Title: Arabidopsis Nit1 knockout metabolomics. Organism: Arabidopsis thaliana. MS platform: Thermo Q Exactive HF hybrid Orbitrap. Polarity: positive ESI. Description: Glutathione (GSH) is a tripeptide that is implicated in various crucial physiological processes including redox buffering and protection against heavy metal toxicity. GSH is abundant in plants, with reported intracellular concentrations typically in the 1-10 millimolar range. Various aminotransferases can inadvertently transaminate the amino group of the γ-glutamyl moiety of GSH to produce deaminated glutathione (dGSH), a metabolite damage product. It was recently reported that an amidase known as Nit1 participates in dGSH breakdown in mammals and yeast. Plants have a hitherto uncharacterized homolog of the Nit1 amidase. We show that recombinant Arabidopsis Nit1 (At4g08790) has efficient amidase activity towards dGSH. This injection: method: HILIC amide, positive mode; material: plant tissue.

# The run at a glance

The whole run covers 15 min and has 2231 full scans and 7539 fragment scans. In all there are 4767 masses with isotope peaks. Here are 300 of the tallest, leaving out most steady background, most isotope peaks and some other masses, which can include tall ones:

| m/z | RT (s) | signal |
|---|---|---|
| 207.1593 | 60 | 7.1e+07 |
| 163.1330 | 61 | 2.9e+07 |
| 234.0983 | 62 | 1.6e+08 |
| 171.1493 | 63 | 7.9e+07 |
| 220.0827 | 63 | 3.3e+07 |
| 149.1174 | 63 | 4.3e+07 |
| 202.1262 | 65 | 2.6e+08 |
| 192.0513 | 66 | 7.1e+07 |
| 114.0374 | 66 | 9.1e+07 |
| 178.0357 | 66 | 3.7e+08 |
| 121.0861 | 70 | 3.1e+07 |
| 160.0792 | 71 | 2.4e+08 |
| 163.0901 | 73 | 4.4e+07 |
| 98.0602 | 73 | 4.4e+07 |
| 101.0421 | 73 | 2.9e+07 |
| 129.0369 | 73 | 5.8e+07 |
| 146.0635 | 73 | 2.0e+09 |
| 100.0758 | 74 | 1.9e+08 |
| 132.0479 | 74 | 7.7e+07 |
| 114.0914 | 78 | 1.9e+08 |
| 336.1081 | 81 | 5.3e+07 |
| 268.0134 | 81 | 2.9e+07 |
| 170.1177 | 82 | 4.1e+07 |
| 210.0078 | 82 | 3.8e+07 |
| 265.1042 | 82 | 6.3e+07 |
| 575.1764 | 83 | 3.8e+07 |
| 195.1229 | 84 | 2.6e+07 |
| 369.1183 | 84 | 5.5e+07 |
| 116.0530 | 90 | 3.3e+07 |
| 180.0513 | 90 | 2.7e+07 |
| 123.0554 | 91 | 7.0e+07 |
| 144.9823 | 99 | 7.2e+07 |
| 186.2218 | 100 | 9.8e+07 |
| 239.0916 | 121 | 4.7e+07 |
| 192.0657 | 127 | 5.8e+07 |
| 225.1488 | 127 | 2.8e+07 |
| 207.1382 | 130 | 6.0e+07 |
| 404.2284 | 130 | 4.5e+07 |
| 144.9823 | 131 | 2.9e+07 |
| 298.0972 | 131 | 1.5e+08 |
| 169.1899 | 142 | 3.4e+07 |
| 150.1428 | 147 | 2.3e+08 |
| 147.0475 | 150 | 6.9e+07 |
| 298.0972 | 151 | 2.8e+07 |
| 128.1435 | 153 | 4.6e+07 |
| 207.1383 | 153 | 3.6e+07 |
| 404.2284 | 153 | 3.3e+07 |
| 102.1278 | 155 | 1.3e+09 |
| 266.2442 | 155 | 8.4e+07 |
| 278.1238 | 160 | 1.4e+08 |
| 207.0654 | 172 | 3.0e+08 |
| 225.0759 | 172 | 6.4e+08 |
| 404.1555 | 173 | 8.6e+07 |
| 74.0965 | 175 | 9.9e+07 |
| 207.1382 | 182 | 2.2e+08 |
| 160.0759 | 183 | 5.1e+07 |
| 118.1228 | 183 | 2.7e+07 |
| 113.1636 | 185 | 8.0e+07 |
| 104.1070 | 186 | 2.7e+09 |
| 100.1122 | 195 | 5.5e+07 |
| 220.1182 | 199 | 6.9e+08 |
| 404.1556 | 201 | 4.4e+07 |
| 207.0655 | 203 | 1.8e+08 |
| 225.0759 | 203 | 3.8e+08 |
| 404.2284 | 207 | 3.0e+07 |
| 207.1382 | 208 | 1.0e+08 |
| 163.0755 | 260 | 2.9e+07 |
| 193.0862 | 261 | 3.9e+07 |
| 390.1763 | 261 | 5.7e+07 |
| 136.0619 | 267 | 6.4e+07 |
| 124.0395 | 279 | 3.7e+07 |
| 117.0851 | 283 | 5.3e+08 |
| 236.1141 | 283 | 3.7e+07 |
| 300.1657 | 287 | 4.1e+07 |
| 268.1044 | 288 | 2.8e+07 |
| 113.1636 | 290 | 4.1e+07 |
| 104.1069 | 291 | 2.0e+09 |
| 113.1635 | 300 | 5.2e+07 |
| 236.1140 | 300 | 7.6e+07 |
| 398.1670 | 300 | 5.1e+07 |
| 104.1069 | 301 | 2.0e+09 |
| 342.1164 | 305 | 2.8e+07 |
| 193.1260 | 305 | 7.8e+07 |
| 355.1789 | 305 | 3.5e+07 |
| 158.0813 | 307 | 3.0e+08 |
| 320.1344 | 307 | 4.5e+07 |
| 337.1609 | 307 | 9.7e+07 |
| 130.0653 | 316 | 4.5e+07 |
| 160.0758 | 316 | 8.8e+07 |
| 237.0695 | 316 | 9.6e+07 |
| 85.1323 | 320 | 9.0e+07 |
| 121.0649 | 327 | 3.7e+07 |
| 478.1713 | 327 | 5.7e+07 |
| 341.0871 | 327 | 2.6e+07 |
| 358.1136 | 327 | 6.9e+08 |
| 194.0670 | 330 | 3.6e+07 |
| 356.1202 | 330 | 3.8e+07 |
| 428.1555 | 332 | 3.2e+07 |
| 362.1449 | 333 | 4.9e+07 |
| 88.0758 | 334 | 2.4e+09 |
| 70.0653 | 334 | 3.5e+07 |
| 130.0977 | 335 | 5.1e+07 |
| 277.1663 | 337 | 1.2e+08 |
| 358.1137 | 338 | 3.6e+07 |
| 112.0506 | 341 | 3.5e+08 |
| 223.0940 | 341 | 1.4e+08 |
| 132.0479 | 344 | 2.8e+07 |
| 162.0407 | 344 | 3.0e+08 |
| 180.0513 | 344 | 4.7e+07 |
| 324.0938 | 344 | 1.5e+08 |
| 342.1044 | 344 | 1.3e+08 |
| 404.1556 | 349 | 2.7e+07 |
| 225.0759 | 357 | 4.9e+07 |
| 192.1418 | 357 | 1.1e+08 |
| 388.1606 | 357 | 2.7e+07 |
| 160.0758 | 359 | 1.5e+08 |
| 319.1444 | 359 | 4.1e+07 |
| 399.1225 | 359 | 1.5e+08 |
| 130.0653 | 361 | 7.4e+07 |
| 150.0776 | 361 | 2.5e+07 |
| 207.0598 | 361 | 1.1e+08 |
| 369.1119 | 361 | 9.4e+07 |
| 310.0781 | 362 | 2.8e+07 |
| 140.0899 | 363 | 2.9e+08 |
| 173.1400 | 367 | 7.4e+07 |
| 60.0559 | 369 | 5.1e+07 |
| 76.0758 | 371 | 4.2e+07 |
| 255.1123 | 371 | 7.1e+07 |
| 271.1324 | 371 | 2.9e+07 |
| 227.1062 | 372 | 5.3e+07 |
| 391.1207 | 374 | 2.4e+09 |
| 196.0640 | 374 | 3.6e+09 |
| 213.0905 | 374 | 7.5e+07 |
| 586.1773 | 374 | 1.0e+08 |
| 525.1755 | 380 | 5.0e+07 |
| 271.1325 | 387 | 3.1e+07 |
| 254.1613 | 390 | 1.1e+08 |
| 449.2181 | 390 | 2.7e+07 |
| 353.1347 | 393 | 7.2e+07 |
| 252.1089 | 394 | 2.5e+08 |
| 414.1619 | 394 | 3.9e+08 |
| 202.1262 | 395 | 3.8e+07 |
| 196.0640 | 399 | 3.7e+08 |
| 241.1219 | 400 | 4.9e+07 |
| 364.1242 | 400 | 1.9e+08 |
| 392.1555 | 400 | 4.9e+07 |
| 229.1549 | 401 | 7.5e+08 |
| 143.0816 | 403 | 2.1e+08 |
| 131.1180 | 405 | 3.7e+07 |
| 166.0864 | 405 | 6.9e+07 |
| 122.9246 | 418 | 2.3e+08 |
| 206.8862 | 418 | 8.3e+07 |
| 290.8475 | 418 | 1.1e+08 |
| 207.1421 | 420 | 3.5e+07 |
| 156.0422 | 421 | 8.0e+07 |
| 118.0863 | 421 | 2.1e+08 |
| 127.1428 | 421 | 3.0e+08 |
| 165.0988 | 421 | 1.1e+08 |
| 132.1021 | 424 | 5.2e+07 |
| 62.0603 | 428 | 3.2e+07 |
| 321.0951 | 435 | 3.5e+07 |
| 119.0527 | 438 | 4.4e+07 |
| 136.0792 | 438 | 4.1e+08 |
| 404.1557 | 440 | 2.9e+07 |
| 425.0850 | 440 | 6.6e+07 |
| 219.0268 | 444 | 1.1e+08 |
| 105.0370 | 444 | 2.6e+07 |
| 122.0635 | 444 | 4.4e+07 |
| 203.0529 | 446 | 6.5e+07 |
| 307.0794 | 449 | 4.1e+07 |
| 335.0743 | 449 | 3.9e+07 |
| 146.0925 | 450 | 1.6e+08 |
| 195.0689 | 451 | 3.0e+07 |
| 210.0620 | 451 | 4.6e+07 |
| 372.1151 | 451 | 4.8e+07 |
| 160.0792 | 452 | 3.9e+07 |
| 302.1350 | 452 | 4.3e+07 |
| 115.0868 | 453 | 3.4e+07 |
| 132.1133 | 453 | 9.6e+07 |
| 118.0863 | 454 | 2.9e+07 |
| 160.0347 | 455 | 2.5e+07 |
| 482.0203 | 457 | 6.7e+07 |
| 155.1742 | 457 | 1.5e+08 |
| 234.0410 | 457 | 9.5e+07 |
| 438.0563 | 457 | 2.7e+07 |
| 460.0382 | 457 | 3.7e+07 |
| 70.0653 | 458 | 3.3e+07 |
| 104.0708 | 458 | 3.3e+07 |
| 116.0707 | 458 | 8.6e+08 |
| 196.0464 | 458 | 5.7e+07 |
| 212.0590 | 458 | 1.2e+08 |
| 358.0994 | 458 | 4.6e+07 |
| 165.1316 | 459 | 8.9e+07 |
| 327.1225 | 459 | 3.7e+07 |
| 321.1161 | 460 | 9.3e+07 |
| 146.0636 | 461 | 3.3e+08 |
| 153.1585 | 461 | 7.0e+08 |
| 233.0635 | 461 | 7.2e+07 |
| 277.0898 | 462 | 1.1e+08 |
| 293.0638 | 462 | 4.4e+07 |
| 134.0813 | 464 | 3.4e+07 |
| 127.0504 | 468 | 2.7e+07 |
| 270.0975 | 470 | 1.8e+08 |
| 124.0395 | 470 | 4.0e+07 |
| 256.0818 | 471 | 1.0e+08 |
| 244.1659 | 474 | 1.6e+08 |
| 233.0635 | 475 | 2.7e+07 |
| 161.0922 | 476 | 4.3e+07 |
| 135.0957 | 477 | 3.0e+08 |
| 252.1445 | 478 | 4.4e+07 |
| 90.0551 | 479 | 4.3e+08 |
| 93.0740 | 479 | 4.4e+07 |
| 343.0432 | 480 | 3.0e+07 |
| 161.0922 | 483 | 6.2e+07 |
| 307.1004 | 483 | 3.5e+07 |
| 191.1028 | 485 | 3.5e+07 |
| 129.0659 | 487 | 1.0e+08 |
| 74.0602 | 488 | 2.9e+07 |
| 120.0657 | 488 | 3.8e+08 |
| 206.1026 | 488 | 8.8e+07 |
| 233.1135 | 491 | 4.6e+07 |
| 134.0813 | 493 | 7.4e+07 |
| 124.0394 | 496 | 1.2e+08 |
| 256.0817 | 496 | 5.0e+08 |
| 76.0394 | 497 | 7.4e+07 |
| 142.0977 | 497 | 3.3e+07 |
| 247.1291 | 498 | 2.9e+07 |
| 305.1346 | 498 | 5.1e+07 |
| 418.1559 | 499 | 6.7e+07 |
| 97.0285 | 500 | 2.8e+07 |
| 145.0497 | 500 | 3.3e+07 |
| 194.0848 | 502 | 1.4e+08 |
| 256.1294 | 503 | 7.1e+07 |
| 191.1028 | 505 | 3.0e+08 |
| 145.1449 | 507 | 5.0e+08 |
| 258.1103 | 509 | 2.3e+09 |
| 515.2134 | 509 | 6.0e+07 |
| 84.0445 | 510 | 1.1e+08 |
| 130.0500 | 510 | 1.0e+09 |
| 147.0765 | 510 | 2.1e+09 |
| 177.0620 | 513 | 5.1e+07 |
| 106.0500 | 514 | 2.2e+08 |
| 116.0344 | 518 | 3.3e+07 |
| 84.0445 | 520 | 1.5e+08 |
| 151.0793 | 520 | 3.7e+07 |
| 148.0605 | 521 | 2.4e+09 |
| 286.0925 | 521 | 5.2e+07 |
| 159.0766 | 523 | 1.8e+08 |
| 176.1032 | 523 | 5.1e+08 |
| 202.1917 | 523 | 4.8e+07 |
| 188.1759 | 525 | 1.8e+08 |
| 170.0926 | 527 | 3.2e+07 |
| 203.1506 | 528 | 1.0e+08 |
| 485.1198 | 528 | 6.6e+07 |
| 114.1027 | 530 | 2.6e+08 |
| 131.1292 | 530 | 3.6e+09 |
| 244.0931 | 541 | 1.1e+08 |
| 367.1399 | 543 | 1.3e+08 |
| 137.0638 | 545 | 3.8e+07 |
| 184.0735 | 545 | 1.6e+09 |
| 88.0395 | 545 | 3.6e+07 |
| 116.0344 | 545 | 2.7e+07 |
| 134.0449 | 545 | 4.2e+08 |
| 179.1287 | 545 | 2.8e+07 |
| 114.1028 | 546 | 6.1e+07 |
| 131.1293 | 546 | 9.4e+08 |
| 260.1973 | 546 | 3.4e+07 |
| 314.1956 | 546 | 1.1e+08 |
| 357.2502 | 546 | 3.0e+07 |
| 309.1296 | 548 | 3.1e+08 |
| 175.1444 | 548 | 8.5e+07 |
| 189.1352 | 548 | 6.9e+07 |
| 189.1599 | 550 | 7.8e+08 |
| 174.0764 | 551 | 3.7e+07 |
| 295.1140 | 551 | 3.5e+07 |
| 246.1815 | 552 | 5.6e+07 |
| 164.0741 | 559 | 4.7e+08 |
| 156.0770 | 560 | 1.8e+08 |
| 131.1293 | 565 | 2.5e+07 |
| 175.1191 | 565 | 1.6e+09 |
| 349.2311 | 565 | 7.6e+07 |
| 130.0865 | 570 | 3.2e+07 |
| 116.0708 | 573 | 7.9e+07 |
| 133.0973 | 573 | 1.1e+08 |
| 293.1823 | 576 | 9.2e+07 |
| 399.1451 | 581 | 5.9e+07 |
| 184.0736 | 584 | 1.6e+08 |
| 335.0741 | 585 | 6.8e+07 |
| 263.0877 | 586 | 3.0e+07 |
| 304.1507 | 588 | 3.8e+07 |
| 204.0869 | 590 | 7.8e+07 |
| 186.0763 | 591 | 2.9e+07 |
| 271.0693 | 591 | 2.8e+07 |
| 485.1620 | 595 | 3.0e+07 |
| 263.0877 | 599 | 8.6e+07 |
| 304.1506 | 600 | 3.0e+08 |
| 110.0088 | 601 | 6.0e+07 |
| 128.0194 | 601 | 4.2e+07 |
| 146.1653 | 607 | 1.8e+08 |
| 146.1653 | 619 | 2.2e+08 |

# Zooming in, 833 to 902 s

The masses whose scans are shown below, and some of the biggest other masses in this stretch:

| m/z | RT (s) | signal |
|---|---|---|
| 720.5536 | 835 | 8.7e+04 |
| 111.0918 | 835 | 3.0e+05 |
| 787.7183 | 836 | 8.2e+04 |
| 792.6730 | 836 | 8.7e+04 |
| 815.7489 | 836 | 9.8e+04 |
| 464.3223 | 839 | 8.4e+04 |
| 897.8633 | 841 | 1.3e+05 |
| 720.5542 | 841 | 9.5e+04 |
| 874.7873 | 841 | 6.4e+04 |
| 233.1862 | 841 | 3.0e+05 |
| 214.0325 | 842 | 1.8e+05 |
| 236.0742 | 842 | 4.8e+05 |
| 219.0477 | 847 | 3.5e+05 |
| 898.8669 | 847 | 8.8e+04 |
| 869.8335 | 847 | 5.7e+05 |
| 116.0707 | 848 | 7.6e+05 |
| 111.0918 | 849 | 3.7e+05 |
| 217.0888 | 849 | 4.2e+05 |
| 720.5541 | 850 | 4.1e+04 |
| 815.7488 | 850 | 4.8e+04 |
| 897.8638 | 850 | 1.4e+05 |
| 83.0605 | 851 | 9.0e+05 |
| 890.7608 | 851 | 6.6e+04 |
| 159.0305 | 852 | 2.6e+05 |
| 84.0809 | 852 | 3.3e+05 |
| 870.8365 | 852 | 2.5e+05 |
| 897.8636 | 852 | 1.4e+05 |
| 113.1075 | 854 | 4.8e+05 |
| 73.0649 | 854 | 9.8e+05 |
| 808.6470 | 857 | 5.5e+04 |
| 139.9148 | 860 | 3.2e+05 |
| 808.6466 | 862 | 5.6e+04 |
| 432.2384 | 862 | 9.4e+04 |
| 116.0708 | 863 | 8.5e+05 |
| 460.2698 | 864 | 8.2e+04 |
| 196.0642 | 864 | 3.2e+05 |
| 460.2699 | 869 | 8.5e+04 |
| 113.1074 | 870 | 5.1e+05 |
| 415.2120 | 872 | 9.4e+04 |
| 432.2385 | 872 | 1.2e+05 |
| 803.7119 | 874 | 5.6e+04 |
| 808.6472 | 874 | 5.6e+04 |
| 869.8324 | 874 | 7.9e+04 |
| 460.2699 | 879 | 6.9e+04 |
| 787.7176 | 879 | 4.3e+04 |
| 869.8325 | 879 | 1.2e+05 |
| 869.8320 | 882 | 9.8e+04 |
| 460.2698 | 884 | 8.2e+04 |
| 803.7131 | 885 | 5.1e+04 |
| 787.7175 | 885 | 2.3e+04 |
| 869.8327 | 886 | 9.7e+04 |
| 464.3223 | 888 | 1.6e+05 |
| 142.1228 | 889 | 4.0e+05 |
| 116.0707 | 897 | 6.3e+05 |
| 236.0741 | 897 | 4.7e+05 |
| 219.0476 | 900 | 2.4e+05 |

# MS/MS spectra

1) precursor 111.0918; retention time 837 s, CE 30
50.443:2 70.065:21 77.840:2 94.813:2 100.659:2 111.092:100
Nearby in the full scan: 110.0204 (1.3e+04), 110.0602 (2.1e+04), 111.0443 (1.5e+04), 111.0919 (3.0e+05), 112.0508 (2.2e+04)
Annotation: Composition C6H11N2+; not identified further. A better scan would help confirm this. (p = 0.98).
Annotated peaks:
- 111.092 = precursor
- 70.065 = C4H8N+ loss of C2H3N

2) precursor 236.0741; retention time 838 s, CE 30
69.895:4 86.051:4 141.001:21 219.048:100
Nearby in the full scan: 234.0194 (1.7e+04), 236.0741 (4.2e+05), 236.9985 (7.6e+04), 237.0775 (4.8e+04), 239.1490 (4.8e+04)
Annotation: Best ion formula, uncertain: C12H14NO2S+. (p = 0.80).
Annotated peaks:
- 219.048 = C12H11O2S+ loss of NH3
- 141.001 = C6H5O2S+ loss of C6H9N

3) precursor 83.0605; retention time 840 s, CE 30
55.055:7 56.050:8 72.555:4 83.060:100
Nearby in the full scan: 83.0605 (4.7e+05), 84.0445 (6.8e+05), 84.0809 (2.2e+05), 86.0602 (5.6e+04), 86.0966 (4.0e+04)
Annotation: Likely formula C4H6N2 ([M+H]+, ion C4H7N2+).

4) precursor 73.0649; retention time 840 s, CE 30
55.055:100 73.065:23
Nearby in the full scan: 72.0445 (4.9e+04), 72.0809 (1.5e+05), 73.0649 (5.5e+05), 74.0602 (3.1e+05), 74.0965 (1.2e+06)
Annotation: Composition C4H9O+; not identified further. (p = 0.99).
Annotated peaks:
- 73.065 = precursor
- 55.055 = C4H7+ loss of H2O
Possible structures for C4H8O [M+H]+ (probability):
- 2-methylpropanal, CC(C)C=O: 14%
- Butanone, CCC(C)=O: 8%
- Butanal, CCCC=O: 4%
- not listed: 74%

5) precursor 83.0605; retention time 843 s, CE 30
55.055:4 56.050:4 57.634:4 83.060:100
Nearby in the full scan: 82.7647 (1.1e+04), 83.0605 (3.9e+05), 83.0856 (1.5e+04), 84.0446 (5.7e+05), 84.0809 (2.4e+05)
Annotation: Likely formula C4H6N2 ([M+H]+, ion C4H7N2+).

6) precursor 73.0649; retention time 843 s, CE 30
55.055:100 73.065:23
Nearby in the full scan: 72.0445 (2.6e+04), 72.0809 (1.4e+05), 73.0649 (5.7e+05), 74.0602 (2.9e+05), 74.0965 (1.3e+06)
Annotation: Composition C4H9O+; not identified further. (p = 0.94).
Annotated peaks:
- 73.065 = precursor
- 55.055 = C4H7+ loss of H2O
Possible structures for C4H8O [M+H]+ (probability):
- 2-methylpropanal, CC(C)C=O: 14%
- Butanone, CCC(C)=O: 8%
- Butanal, CCCC=O: 3%
- not listed: 75%

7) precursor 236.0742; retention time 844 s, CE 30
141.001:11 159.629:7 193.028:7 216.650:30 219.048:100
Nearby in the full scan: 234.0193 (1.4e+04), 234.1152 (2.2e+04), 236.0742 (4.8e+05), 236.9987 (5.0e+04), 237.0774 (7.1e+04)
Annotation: Composition C12H14NO2S+; not identified further. (p = 0.92).
Annotated peaks:
- 219.048 = C12H11O2S+ loss of NH3
- 141.001 = C6H5O2S+ loss of C6H9N

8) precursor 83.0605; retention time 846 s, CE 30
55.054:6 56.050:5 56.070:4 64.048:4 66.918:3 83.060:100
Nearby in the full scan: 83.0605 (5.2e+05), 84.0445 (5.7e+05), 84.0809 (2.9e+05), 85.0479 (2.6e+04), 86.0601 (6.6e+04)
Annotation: Likely formula C4H6N2 ([M+H]+, ion C4H7N2+).

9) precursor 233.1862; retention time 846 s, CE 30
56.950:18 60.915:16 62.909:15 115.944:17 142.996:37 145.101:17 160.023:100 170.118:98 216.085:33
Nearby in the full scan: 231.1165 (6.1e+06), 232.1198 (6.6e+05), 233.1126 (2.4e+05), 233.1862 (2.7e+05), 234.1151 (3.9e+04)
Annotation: Best ion formula, uncertain: C11H25N2O3+. Much of the strong signal is not assigned to this ion.

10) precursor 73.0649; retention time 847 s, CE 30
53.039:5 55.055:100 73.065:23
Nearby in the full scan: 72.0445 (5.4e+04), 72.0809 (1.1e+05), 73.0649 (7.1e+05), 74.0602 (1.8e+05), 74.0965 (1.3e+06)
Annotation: Composition C4H9O+; not identified further. (p = 0.99).
Annotated peaks:
- 73.065 = precursor
- 55.055 = C4H7+ loss of H2O
Possible structures for C4H8O [M+H]+ (probability):
- 2-methylpropanal, CC(C)C=O: 14%
- Butanone, CCC(C)=O: 7%
- Butanal, CCCC=O: 3%
- not listed: 76%

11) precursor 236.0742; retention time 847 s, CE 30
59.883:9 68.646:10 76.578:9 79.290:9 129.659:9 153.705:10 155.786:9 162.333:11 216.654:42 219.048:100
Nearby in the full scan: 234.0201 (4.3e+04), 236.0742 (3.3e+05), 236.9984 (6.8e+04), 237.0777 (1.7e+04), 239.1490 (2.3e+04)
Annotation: [M+NH4]+ of C12H10O2S, probably Diphenylsulfone, O=S(=O)(c1ccccc1)c1ccccc1. A better scan would help confirm this. (p = 0.89).
Annotated peaks:
- 219.048 = C12H11O2S+ loss of NH3
Possible structures for C12H10O2S [M+NH4]+ (probability):
- Diphenylsulfone, O=S(=O)(c1ccccc1)c1ccccc1: 89%
- not listed: 11%

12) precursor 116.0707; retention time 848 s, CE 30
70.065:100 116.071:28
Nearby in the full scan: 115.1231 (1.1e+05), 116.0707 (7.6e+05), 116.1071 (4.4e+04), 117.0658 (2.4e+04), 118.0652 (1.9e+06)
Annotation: Likely formula C5H9NO2 ([M+H]+, ion C5H10NO2+). (p = 0.73). Class: Carboxylic acids and derivatives. A better scan would help confirm this.
Annotated peaks:
- 116.071 = precursor
- 70.065 = C4H8N+ loss of CH2O2
Possible structures for C5H9NO2 [M+H]+ (probability):
- Proline, O=C(O)C1CCCN1: 32%
- not listed: 68%

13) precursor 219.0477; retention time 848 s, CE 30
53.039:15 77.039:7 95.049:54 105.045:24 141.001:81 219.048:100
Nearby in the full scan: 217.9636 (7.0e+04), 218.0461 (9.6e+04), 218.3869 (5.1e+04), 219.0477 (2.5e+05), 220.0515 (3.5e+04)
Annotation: [M+H]+ of C12H10O2S, probably Diphenylsulfone, O=S(=O)(c1ccccc1)c1ccccc1. (p = 0.90). Class: Benzene and substituted derivatives.
Annotated peaks:
- 219.048 = precursor
- 141.001 = C6H5O2S+ from *S(=O)(=O)c1ccccc1
- 95.049 = C6H7O+ loss of C6H4OS
- 77.039 = C6H5+ phenyl
- 53.039 = C4H5+ loss of C8H6O2S
Possible structures for C12H10O2S [M+H]+ (probability):
- Diphenylsulfone, O=S(=O)(c1ccccc1)c1ccccc1: 90%
- not listed: 10%

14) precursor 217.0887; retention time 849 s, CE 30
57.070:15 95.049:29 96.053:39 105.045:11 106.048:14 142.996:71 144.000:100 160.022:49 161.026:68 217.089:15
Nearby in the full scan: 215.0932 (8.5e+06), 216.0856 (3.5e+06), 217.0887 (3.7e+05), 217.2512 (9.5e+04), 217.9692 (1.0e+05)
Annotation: Likely magnesium adduct ion: MgC4H16N3O4Na+. (p = 0.55)

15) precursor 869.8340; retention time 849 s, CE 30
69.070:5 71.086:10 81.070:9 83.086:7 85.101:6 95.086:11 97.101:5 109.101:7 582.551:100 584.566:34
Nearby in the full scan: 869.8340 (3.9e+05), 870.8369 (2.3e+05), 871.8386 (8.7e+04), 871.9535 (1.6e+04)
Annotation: Fragments with one fitting formula: 109.101 C8H13+, 97.101 C7H13+, 95.086 C7H11+, 85.101 C6H13+, 83.086 C6H11+, 81.070 C6H9+, 71.086 C5H11+, 69.070 C5H9+. Formula: undetermined. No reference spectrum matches.

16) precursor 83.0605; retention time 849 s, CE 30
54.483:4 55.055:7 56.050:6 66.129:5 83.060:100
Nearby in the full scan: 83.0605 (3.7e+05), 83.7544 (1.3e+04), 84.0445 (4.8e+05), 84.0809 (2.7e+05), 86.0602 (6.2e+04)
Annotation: Likely formula C4H6N2 ([M+H]+, ion C4H7N2+).

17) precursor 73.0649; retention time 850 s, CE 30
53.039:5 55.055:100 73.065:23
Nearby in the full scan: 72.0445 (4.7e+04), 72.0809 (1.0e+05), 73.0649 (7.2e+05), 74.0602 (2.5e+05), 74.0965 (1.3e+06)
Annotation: Composition C4H9O+; not identified further. (p = 0.99).
Annotated peaks:
- 73.065 = precursor
- 55.055 = C4H7+ loss of H2O
Possible structures for C4H8O [M+H]+ (probability):
- 2-methylpropanal, CC(C)C=O: 14%
- Butanone, CCC(C)=O: 7%
- Butanal, CCCC=O: 4%
- not listed: 75%

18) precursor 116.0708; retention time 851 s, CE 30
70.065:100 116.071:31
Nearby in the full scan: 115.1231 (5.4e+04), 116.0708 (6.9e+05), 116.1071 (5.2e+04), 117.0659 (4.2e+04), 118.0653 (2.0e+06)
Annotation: Likely formula C5H9NO2 ([M+H]+, ion C5H10NO2+). (p = 0.73). Class: Carboxylic acids and derivatives. A better scan would help confirm this.
Annotated peaks:
- 116.071 = precursor
- 70.065 = C4H8N+ loss of CH2O2
Possible structures for C5H9NO2 [M+H]+ (probability):
- Proline, O=C(O)C1CCCN1: 32%
- not listed: 68%

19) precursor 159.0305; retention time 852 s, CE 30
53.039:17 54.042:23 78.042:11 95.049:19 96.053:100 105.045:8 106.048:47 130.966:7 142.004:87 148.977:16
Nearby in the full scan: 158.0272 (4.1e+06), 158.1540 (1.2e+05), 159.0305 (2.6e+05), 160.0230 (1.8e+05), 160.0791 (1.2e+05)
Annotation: Precursor loses NH3 to 142.004. Fragments with one fitting formula: 95.049 C6H7O+, 53.039 C4H5+. Formula: undetermined. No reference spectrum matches.

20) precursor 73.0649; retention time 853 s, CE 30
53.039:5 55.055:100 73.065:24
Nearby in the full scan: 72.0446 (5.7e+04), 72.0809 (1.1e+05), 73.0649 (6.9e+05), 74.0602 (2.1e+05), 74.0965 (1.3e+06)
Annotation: Composition C4H9O+; not identified further. (p = 1.00).
Annotated peaks:
- 73.065 = precursor
- 55.055 = C4H7+ loss of H2O
Possible structures for C4H8O [M+H]+ (probability):
- Butanone, CCC(C)=O: 15%
- 2-methylpropanal, CC(C)C=O: 13%
- Butanal, CCCC=O: 5%
- not listed: 67%

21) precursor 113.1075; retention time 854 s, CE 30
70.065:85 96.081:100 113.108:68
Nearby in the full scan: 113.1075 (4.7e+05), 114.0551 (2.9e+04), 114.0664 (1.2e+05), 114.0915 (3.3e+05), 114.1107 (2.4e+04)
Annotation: Composition C6H13N2+; not identified further. (p = 1.00).
Annotated peaks:
- 113.108 = precursor
- 96.081 = C6H10N+ loss of NH3
- 70.065 = C4H8N+ loss of C2H5N
Possible structures for C6H12N2 [M+H]+ (probability):
- 2,4,5-trimethyl-2,3-dihydro-1H-imidazole, CC1=C(C)NC(C)N1: 7%
- 5,6-dimethyl-1,2,3,6-tetrahydropyrazine, CC1=NCCNC1C: 7%
- 1,2,3,6,7,8-hexahydro-1,4-diazocine, C1=NCCNCCC1: 7%
- 1-[(2R)-pyrrolidin-2-yl]ethanimine, CC(=N)C1CCCN1: 3%
- not listed: 76%

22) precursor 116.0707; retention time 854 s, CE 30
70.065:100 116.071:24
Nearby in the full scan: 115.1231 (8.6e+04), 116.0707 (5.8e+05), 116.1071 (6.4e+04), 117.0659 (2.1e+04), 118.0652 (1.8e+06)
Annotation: [M+H]+ of C5H9NO2, probably Proline, O=C(O)C1CCCN1. (p = 0.84). Class: Carboxylic acids and derivatives. A better scan would help confirm this.
Annotated peaks:
- 116.071 = precursor
- 70.065 = C4H8N+ pyrrolinium (proline/pyrrolidine immonium)
Possible structures for C5H9NO2 [M+H]+ (probability):
- Proline, O=C(O)C1CCCN1: 84%
- not listed: 16%

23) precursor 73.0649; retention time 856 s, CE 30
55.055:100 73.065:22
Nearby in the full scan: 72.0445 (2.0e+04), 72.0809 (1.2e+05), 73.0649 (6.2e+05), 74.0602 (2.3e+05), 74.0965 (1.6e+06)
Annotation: Likely formula C4H8O ([M+H]+, ion C4H9O+). (p = 0.95). Class: Organooxygen compounds.
Annotated peaks:
- 73.065 = precursor
- 55.055 = C4H7+ loss of H2O
Possible structures for C4H8O [M+H]+ (probability):
- Butanone, CCC(C)=O: 47%
- 2-methylpropanal, CC(C)C=O: 11%
- not listed: 42%

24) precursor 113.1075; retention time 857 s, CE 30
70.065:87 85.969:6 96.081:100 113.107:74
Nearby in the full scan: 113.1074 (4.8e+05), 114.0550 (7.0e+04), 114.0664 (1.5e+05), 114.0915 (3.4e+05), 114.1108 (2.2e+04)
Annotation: Likely formula C6H12N2 ([M+H]+, ion C6H13N2+). (p = 0.89).
Annotated peaks:
- 113.107 = precursor
- 96.081 = C6H10N+ loss of NH3
- 70.065 = C4H8N+ loss of C2H5N

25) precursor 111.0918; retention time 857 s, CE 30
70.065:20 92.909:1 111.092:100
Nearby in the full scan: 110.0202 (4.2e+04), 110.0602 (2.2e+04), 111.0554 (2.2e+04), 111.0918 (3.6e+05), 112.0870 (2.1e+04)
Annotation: Composition C6H11N2+; not identified further. A better scan would help confirm this. (p = 0.97).
Annotated peaks:
- 111.092 = precursor
- 70.065 = C4H8N+ loss of C2H3N

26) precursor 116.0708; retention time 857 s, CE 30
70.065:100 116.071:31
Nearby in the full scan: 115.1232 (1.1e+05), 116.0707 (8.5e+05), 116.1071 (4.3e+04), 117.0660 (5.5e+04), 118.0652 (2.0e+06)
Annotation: Likely formula C5H9NO2 ([M+H]+, ion C5H10NO2+). (p = 0.73). Class: Carboxylic acids and derivatives. A better scan would help confirm this.
Annotated peaks:
- 116.071 = precursor
- 70.065 = C4H8N+ loss of CH2O2
Possible structures for C5H9NO2 [M+H]+ (probability):
- Proline, O=C(O)C1CCCN1: 32%
- not listed: 68%

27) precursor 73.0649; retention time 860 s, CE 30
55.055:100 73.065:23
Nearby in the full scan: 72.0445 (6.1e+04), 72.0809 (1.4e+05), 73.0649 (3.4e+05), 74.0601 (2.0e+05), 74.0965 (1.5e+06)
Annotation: Composition C4H9O+; not identified further. (p = 1.00).
Annotated peaks:
- 73.065 = precursor
- 55.055 = C4H7+ loss of H2O
Possible structures for C4H8O [M+H]+ (probability):
- 2-methylpropanal, CC(C)C=O: 14%
- Butanone, CCC(C)=O: 7%
- Butanal, CCCC=O: 3%
- not listed: 76%

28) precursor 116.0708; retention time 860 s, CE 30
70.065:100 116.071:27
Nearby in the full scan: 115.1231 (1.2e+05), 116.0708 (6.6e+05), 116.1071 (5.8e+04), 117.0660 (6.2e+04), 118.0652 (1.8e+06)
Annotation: Likely formula C5H9NO2 ([M+H]+, ion C5H10NO2+). (p = 0.78). Class: Carboxylic acids and derivatives.
Annotated peaks:
- 116.071 = precursor
- 70.065 = C4H8N+ loss of CH2O2
Possible structures for C5H9NO2 [M+H]+ (probability):
- Proline, O=C(O)C1CCCN1: 36%
- not listed: 64%

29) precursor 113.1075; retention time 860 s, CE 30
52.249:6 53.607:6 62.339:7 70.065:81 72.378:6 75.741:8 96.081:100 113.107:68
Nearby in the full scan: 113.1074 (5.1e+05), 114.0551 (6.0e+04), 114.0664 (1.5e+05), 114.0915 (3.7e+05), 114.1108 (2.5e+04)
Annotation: Composition C6H13N2+; not identified further. (p = 1.00).
Annotated peaks:
- 113.107 = precursor
- 96.081 = C6H10N+ loss of NH3
- 70.065 = C4H8N+ loss of C2H5N
Possible structures for C6H12N2 [M+H]+ (probability):
- 2,4,5-trimethyl-2,3-dihydro-1H-imidazole, CC1=C(C)NC(C)N1: 7%
- 5,6-dimethyl-1,2,3,6-tetrahydropyrazine, CC1=NCCNC1C: 7%
- 1,2,3,6,7,8-hexahydro-1,4-diazocine, C1=NCCNCCC1: 7%
- 1-[(2R)-pyrrolidin-2-yl]ethanimine, CC(=N)C1CCCN1: 3%
- not listed: 76%

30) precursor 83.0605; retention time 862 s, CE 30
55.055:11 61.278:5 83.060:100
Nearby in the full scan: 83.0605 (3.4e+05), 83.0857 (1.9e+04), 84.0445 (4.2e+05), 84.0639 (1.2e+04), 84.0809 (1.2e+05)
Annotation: Composition C4H7N2+; not identified further. A better scan would help confirm this.

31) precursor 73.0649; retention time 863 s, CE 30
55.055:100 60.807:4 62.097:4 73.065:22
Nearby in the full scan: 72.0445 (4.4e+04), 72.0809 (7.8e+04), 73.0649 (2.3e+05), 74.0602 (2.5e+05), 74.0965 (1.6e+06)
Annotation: Composition C4H9O+; not identified further. A better scan would help confirm this. (p = 0.98).
Annotated peaks:
- 73.065 = precursor
- 55.055 = C4H7+ loss of H2O
Possible structures for C4H8O [M+H]+ (probability):
- 2-methylpropanal, CC(C)C=O: 13%
- Butanone, CCC(C)=O: 7%
- Butanal, CCCC=O: 3%
- not listed: 77%

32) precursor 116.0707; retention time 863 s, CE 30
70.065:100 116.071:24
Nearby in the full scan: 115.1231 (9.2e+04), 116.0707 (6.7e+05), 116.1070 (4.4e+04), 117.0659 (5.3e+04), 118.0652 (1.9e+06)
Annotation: Likely formula C5H9NO2 ([M+H]+, ion C5H10NO2+). (p = 0.73). Class: Carboxylic acids and derivatives. A better scan would help confirm this.
Annotated peaks:
- 116.071 = precursor
- 70.065 = C4H8N+ loss of CH2O2
Possible structures for C5H9NO2 [M+H]+ (probability):
- Proline, O=C(O)C1CCCN1: 32%
- not listed: 68%

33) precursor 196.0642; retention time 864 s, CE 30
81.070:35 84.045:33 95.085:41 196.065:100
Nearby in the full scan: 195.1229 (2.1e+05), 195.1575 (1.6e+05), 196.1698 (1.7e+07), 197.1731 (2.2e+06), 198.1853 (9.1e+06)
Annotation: Best ion formula, uncertain: C6H14NO4S+. A better scan would help confirm this. (p = 0.87) The spectrum may be mixed.
Annotated peaks:
- 196.065 = precursor
- 84.045 = C4H6NO+
- 81.070 = C6H9+

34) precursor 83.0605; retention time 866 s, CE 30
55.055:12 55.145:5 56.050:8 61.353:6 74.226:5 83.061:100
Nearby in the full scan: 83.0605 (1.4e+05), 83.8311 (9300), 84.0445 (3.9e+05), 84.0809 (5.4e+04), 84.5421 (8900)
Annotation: Likely formula C4H6N2 ([M+H]+, ion C4H7N2+).

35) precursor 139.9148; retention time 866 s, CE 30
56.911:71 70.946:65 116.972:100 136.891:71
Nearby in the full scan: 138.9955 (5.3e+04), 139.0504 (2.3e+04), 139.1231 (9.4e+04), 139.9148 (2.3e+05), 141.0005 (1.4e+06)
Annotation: Reads as inorganic or metal-containing ion. (p = 0.65)

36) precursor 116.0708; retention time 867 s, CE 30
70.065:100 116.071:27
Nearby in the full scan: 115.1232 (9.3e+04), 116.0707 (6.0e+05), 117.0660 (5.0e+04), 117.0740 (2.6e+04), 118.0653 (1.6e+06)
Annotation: [M+H]+ of C5H9NO2, probably Proline, O=C(O)C1CCCN1. A better scan would help confirm this. (p = 0.84).
Annotated peaks:
- 116.071 = precursor
- 70.065 = C4H8N+ pyrrolinium (proline/pyrrolidine immonium)
Possible structures for C5H9NO2 [M+H]+ (probability):
- Proline, O=C(O)C1CCCN1: 84%
- not listed: 16%

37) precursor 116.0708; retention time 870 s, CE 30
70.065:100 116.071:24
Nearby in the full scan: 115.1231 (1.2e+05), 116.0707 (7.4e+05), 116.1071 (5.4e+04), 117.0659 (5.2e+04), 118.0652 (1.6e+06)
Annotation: Likely formula C5H9NO2 ([M+H]+, ion C5H10NO2+). (p = 0.73). Class: Carboxylic acids and derivatives. A better scan would help confirm this.
Annotated peaks:
- 116.071 = precursor
- 70.065 = C4H8N+ loss of CH2O2
Possible structures for C5H9NO2 [M+H]+ (probability):
- Proline, O=C(O)C1CCCN1: 32%
- not listed: 68%

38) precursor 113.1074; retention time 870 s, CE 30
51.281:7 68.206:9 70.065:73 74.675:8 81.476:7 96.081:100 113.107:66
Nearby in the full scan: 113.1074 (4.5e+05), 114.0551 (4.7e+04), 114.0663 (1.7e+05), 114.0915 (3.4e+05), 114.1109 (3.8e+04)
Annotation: Composition C6H13N2+; not identified further. (p = 1.00).
Annotated peaks:
- 113.107 = precursor
- 96.081 = C6H10N+ loss of NH3
- 70.065 = C4H8N+ loss of C2H5N
Possible structures for C6H12N2 [M+H]+ (probability):
- 2,4,5-trimethyl-2,3-dihydro-1H-imidazole, CC1=C(C)NC(C)N1: 7%
- 5,6-dimethyl-1,2,3,6-tetrahydropyrazine, CC1=NCCNC1C: 7%
- 1,2,3,6,7,8-hexahydro-1,4-diazocine, C1=NCCNCCC1: 7%
- 1-[(2R)-pyrrolidin-2-yl]ethanimine, CC(=N)C1CCCN1: 3%
- not listed: 76%

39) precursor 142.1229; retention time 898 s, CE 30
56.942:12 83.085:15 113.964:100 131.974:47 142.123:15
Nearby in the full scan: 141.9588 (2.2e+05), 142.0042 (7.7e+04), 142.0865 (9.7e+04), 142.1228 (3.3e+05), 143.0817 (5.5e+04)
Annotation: Composition C8H16NO+; not identified further. Much of the strong signal is not assigned to this ion. The spectrum may be mixed.

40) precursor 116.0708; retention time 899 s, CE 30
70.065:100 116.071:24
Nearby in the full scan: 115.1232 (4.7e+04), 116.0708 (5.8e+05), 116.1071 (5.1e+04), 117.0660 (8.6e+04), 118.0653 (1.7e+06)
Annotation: Likely formula C5H9NO2 ([M+H]+, ion C5H10NO2+). (p = 0.78). Class: Carboxylic acids and derivatives.
Annotated peaks:
- 116.071 = precursor
- 70.065 = C4H8N+ loss of CH2O2
Possible structures for C5H9NO2 [M+H]+ (probability):
- Proline, O=C(O)C1CCCN1: 36%
- not listed: 64%

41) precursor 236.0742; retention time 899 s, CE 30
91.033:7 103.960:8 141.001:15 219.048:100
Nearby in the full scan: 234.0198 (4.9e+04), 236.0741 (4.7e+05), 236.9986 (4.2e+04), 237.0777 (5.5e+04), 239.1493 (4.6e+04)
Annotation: Best ion formula, uncertain: C12H14NO2S+. (p = 0.54).
Annotated peaks:
- 219.048 = C12H11O2S+ loss of NH3
- 141.001 = C6H5O2S+ loss of C6H9N

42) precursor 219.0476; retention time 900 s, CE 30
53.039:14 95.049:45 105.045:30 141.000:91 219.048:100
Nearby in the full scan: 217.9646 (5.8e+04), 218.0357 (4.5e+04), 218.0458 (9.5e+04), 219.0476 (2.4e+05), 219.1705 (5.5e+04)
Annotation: [M+H]+ of C12H10O2S, probably Diphenylsulfone, O=S(=O)(c1ccccc1)c1ccccc1. (p = 0.90). Class: Benzene and substituted derivatives.
Annotated peaks:
- 219.048 = precursor
- 141.000 = C6H5O2S+ from *S(=O)(=O)c1ccccc1
- 95.049 = C6H7O+ loss of C6H4OS
- 53.039 = C4H5+ loss of C8H6O2S
Possible structures for C12H10O2S [M+H]+ (probability):
- Diphenylsulfone, O=S(=O)(c1ccccc1)c1ccccc1: 90%
- not listed: 10%

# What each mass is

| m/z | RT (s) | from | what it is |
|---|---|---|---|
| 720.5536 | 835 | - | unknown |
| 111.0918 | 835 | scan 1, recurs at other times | probably C6H11N2+ (perhaps background, or a peak's tail) |
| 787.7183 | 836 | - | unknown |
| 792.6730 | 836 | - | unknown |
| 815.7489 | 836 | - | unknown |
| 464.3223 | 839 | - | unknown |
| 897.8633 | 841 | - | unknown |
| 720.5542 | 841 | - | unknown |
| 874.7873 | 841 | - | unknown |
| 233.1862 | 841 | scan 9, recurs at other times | tentatively C11H25N2O3+ (the spectrum may be mixed) (perhaps background, or a peak's tail) |
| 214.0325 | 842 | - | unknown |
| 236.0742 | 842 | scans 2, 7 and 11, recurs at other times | likely Diphenylsulfone, C12H10O2S [M+NH4]+, usually a lab contaminant (perhaps background, or a peak's tail) |
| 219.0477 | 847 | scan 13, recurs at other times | likely Diphenylsulfone, C12H10O2S [M+H]+, usually a lab contaminant (perhaps background, or a peak's tail) |
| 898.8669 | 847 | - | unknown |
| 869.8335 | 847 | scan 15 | unknown |
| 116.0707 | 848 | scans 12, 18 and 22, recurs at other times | likely Proline, C5H9NO2 [M+H]+ (perhaps background, or a peak's tail) |
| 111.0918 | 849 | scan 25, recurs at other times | probably C6H11N2+ (perhaps background, or a peak's tail) |
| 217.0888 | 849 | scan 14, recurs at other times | probably a magnesium adduct ion (perhaps background, or a peak's tail) |
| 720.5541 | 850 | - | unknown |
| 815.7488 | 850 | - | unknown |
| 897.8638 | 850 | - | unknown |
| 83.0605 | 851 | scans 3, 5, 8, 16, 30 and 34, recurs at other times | probably C4H6N2 [M+H]+ (perhaps background, or a peak's tail) |
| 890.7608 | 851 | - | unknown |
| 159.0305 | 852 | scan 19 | unknown |
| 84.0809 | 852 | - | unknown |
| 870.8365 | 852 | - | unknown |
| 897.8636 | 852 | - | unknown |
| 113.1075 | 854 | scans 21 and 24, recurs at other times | probably C6H12N2 [M+H]+ (perhaps background, or a peak's tail) |
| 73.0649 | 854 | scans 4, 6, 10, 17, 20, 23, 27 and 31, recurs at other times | probably C4H8O [M+H]+ (perhaps background, or a peak's tail) |
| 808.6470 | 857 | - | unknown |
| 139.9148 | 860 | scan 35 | probably an inorganic or metal-containing ion |
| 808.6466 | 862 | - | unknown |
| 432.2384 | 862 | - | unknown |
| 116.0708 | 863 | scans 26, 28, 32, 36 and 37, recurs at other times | likely Proline, C5H9NO2 [M+H]+ (perhaps background, or a peak's tail) |
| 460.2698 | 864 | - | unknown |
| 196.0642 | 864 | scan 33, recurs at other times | tentatively C6H14NO4S+ (the spectrum may be mixed) (perhaps background, or a peak's tail) |
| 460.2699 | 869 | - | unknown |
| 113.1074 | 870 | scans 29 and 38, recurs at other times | C6H13N2+ (perhaps background, or a peak's tail) |
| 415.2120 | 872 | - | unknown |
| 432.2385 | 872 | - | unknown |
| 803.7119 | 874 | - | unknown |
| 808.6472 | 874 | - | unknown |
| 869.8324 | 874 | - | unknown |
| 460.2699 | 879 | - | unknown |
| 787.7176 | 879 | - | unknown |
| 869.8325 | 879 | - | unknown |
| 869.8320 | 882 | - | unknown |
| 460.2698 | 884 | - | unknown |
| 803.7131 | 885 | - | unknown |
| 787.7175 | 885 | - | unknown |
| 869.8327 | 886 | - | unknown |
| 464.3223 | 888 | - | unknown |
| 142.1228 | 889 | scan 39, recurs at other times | probably C8H16NO+ (the spectrum may be mixed) (perhaps background, or a peak's tail) |
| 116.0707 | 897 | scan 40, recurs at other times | probably C5H9NO2 [M+H]+ (perhaps background, or a peak's tail) |
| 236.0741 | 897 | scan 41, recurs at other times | tentatively C12H14NO2S+ (perhaps background, or a peak's tail) |
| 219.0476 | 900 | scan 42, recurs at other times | likely Diphenylsulfone, C12H10O2S [M+H]+, usually a lab contaminant (perhaps background, or a peak's tail) |